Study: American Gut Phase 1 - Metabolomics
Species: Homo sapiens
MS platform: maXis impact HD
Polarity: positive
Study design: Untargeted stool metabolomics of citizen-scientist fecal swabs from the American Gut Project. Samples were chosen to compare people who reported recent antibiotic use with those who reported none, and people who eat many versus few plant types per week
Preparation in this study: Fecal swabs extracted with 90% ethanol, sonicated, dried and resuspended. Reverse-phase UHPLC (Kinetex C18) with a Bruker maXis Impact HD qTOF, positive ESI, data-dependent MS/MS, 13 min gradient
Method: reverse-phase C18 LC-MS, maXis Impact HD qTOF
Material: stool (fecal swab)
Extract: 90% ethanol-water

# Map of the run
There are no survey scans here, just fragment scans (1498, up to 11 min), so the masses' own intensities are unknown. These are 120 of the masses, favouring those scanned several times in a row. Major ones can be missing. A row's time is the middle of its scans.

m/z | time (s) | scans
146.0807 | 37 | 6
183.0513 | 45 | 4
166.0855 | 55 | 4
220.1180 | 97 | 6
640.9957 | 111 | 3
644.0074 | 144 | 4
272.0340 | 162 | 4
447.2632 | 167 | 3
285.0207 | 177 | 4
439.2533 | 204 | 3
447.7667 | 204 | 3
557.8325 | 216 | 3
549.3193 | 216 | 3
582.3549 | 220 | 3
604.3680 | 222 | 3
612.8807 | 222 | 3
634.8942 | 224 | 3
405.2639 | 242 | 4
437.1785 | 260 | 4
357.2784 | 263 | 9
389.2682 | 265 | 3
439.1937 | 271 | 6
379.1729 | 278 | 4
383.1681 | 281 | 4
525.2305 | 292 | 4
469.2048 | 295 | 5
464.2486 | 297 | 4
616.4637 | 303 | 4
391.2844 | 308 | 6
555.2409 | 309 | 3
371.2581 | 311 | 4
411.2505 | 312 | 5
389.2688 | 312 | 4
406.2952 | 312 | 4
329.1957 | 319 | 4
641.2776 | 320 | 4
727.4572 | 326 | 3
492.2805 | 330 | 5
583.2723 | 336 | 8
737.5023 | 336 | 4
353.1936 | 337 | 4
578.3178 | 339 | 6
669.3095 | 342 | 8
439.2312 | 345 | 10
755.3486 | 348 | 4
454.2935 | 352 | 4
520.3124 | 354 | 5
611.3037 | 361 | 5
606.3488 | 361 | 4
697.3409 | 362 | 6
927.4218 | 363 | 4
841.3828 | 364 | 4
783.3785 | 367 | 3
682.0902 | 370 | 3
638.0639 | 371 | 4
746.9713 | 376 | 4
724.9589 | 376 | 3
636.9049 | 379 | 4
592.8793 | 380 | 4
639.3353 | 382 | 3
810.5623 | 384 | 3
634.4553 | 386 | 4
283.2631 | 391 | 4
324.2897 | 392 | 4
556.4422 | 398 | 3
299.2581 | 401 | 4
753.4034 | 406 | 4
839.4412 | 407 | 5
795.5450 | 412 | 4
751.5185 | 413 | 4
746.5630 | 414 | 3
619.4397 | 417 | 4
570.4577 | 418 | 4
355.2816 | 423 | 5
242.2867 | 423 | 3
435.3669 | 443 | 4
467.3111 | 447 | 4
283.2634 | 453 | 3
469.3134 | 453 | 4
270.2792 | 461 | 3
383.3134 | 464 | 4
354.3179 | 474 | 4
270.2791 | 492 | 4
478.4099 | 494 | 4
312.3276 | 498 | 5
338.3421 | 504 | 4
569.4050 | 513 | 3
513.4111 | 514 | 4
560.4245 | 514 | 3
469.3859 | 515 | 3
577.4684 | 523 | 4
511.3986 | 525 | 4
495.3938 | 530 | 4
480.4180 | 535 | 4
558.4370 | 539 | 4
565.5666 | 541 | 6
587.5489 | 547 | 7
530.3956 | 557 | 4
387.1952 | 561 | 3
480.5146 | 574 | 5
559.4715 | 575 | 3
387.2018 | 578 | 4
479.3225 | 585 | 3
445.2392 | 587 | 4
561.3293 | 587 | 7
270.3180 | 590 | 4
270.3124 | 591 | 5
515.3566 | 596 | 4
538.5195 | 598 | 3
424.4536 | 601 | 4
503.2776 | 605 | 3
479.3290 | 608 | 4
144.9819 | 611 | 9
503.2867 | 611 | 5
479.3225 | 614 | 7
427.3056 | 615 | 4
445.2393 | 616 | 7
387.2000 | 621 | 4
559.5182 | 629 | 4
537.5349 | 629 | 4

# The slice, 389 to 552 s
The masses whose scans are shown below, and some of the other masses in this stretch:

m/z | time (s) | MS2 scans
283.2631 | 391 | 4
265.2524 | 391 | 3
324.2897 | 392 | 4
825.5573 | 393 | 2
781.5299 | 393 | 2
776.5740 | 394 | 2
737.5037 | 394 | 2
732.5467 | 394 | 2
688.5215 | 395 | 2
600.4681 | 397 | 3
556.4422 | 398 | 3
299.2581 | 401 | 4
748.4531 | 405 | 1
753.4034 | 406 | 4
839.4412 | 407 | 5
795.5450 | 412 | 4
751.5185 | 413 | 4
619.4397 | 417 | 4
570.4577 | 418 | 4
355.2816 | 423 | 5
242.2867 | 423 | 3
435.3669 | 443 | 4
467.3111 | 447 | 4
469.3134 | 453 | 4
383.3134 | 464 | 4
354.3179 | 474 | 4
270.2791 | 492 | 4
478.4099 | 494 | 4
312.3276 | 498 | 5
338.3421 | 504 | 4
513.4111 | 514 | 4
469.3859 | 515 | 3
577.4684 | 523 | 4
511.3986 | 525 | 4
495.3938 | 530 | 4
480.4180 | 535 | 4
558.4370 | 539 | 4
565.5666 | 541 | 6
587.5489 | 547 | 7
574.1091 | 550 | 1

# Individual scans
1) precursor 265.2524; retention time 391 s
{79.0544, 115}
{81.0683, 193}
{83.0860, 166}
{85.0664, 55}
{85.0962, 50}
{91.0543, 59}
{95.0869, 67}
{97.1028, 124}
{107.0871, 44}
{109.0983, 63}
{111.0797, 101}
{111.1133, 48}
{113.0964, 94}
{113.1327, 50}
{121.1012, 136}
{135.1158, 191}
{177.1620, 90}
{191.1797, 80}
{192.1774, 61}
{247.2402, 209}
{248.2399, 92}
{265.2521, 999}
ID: Likely formula C18H34O2 ([M+H-H2O]+, ion C18H33O+). (p = 0.78). Likely class: Fatty Acyls.
Peak assignments:
- 265.2521 = C18H33O+ (precursor)
- 247.2402 = C18H31+ (H2O lost)
- 191.1797 = C14H23+ (C4H10O lost)
- 135.1158 = C10H15+
- 121.1012 = C9H13+
- 113.1327 = C8H17+
- 113.0964 = C7H13O+
- 111.0797 = C7H11O+
- 91.0543 = C7H7+
- 83.0860 = C6H11+
- 79.0544 = C6H7+

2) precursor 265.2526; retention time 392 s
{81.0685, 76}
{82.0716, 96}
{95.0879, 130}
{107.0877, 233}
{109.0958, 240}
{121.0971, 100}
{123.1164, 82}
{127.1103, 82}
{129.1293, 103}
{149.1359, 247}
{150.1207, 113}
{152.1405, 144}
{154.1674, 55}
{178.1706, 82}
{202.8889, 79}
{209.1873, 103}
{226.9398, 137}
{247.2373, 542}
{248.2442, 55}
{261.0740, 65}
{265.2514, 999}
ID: Composition C18H33O+; not identified further. Some main peaks are unassigned, so the spectrum may be mixed.

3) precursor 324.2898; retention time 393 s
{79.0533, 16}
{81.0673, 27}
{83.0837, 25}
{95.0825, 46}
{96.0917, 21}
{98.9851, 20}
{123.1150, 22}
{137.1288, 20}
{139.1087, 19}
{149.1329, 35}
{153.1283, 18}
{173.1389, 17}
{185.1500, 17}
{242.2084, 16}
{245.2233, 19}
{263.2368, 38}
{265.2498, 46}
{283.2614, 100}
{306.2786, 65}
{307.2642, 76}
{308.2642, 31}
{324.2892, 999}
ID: Composition C20H38NO2+; not identified further. This scan alone may not settle the call.

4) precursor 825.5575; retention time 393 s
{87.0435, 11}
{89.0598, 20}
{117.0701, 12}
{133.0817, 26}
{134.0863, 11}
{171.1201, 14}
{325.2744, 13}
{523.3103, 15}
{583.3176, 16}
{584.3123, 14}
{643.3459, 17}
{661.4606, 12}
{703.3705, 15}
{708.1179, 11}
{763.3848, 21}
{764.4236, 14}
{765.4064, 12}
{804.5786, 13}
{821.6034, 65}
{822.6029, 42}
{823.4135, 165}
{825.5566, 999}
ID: Tentative composition C40H82NaO15+. Another ion of the same compound would help confirm this.

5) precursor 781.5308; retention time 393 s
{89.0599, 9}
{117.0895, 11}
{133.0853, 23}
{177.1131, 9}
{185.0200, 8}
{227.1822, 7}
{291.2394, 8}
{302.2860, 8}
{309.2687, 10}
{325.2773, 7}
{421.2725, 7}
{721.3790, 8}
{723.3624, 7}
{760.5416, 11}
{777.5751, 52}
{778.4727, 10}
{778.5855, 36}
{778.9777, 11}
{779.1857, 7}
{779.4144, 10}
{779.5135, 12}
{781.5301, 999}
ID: Tentative composition C38H78NaO14+. Another ion of the same compound would help confirm this.

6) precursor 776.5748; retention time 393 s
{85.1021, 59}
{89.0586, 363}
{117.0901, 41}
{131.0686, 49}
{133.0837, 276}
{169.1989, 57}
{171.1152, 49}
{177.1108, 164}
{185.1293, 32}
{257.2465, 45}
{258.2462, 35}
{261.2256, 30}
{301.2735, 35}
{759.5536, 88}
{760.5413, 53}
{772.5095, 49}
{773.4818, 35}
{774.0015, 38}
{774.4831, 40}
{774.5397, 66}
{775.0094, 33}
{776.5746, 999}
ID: Tentative composition C38H82NO14+. This scan alone may not settle the call.

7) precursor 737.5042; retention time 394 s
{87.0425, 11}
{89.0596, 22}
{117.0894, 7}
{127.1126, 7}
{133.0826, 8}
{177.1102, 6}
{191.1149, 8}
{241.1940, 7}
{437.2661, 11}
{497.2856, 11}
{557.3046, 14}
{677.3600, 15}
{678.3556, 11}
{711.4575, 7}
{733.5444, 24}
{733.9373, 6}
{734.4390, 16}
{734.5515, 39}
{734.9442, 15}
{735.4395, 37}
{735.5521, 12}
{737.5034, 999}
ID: Tentative composition C36H74NaO13+. Another ion of the same compound would help confirm this.

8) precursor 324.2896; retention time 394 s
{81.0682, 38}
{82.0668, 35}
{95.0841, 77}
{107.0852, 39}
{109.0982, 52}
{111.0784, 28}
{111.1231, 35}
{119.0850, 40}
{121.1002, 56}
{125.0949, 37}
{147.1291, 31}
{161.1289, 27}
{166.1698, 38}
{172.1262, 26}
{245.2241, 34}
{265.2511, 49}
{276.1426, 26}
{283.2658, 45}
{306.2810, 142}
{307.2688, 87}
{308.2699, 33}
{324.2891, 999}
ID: Composition C20H38NO2+; not identified further.

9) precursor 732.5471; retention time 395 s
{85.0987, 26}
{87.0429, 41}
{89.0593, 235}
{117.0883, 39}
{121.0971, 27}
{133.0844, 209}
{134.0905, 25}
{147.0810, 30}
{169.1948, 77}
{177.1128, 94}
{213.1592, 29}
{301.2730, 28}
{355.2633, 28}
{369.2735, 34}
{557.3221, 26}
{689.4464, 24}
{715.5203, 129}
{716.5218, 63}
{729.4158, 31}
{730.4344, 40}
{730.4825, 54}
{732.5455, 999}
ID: Tentative composition C36H78NO13+. This scan alone may not settle the call.

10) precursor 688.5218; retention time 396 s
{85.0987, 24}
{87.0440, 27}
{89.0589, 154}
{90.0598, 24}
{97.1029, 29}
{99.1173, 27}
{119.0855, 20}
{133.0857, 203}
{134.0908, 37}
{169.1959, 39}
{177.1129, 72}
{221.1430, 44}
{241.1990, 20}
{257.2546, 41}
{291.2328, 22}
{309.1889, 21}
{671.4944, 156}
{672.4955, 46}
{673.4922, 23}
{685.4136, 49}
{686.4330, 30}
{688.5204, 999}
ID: Likely formula C34H70O12 ([M+NH4]+, ion C34H74NO12+). (p = 0.80). Likely class: Organooxygen compounds. This scan alone may not settle the call.
Peak assignments:
- 688.5204 = C34H74NO12+ (precursor)
- 671.4944 = C34H71O12+ (NH3 lost)
- 309.1889 = C14H29O7+
- 291.2328 = C19H31O2+
- 133.0857 = C6H13O3+
- 119.0855 = C9H11+
- 99.1173 = C7H15+
- 89.0589 = C4H9O2+
- 87.0440 = C4H7O2+
Ranked candidates for C34H70O12 [M+NH4]+:
- CCCCCCCCCCCCOCCOCCOCCOCCOCCOCCOCCOCCOCCOCCOCCO 0.31
- CCCCCCCCCOCCOCCOCCOCCOCCOCCOCCOCCOCCOCCOCCOCCC 0.10
- CCCCCCOCCOCCOCCOCCOCCOCCOCCOCCOCCOCCOCCOCCCCCC 0.03
- CCCCCCCOCCOCCOCCOCCOCCOCCOCCOCCOCCOCCOCCOCCCCC 0.03
- something else 0.53

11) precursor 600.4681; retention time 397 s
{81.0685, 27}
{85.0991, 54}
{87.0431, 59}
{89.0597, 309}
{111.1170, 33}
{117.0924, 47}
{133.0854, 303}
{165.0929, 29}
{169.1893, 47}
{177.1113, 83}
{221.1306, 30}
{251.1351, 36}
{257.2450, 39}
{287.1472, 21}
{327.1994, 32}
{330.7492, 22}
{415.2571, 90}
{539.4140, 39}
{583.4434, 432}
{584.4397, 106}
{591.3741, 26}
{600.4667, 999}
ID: Likely Polidocanol, CCCCCCCCCCCCOCCOCCOCCOCCOCCOCCOCCOCCOCCO or a close isomer (C30H62O10, [M+NH4]+). (p = 0.77). Likely class: Organooxygen compounds.
Peak assignments:
- 600.4667 = C30H66NO10+ (precursor)
- 583.4434 = C30H63O10+ (NH3 lost)
- 539.4140 = C28H59O9+ (C2H7NO lost)
- 327.1994 = C14H31O8+
- 287.1472 = C14H23O6+
- 133.0854 = C6H13O3+
- 111.1170 = C8H15+
- 89.0597 = C4H9O2+
- 87.0431 = C4H7O2+

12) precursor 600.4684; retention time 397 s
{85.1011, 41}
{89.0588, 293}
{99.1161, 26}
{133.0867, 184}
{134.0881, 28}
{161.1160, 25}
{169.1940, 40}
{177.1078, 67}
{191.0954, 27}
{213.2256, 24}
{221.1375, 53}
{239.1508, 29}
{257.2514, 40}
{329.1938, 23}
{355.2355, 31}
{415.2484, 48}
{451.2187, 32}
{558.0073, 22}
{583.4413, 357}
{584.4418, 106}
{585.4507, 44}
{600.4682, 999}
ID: Likely Polidocanol, CCCCCCCCCCCCOCCOCCOCCOCCOCCOCCOCCOCCOCCO or a close isomer (C30H62O10, [M+NH4]+). (p = 0.73). Likely class: Organooxygen compounds.
Peak assignments:
- 600.4682 = C30H66NO10+ (precursor)
- 583.4413 = C30H63O10+ (NH3 lost)
- 329.1938 = C17H29O6+
- 221.1375 = C10H21O5+
- 169.1940 = C12H25+
- 161.1160 = C8H17O3+
- 133.0867 = C6H13O3+
- 99.1161 = C7H15+
- 89.0588 = C4H9O2+
- 85.1011 = C6H13+

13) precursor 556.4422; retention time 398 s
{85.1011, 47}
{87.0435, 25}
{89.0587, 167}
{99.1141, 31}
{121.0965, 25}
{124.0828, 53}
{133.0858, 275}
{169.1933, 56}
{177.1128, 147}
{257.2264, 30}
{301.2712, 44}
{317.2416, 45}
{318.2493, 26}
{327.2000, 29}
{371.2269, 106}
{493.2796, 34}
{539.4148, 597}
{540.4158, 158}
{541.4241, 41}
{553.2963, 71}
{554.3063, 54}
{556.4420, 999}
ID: Tentatively Octaethylene glycol monododecyl ether, CCCCCCCCCCCCOCCOCCOCCOCCOCCOCCOCCOCCO or a related isomer (C28H58O9, [M+NH4]+). (p = 0.61).
Peak assignments:
- 556.4420 = C28H62NO9+ (precursor)
- 539.4148 = C28H59O9+ (NH3 lost)
- 371.2269 = C16H35O9+
- 327.2000 = C14H31O8+
- 257.2264 = C19H29+
- 133.0858 = C6H13O3+
- 89.0587 = C4H9O2+
- 87.0435 = C4H7O2+
- 85.1011 = C6H13+

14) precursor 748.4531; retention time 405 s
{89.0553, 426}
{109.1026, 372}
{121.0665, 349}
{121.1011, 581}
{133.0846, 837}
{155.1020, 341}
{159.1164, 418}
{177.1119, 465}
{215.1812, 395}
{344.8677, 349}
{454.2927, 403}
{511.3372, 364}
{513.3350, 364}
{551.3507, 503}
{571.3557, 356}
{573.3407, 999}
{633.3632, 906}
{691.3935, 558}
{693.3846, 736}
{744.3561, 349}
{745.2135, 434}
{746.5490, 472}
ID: Fragments with one fitting formula: 159.1164 C12H15+, 121.1011 C9H13+.

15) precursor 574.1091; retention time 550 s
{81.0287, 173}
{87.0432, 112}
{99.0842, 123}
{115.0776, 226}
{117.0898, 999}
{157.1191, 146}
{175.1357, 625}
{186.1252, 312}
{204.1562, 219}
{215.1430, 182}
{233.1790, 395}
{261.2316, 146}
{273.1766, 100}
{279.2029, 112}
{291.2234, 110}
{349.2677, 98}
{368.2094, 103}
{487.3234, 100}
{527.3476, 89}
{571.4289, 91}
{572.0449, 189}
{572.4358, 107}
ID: Fragments with one fitting formula: 87.0432 C4H7O2+.

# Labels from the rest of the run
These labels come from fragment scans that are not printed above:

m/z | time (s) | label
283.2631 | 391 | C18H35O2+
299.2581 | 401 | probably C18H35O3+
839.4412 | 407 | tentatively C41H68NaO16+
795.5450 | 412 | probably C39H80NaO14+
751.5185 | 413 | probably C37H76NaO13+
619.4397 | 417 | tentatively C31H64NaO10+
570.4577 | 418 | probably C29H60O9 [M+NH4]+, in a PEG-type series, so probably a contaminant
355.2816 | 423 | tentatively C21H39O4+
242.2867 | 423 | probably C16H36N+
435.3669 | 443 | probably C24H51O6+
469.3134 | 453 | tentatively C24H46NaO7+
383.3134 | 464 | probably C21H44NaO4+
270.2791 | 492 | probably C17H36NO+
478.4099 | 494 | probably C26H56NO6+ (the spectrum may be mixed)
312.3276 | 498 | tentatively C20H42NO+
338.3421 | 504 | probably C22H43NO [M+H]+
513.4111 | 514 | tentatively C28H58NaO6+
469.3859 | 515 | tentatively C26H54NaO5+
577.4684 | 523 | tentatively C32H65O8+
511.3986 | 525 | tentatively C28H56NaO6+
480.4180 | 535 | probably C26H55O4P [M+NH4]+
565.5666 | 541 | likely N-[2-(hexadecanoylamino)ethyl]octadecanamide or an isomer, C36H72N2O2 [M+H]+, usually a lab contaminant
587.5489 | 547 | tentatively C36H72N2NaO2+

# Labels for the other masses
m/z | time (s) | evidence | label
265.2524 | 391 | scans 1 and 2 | probably C18H34O2 [M+H-H2O]+
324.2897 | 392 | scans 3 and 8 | probably C20H38NO2+
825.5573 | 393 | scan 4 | tentatively C40H82NaO15+
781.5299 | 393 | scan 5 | tentatively C38H78NaO14+
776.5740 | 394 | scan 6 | tentatively C38H82NO14+, in a PEG-type series, so probably a contaminant
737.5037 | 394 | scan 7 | tentatively C36H74NaO13+
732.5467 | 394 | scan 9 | tentatively C36H78NO13+, in a PEG-type series, so probably a contaminant
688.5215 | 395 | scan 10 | probably C34H70O12 [M+NH4]+, in a PEG-type series, so probably a contaminant
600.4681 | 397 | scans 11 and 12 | likely Polidocanol or an isomer, C30H62O10 [M+NH4]+, usually a lab contaminant
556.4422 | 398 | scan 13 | tentatively Octaethylene glycol monododecyl ether or an isomer, C28H58O9 [M+NH4]+, usually a lab contaminant
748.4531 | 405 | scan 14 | not assigned
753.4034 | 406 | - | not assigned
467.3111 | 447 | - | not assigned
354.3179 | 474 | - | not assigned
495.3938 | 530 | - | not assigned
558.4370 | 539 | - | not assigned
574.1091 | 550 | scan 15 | not assigned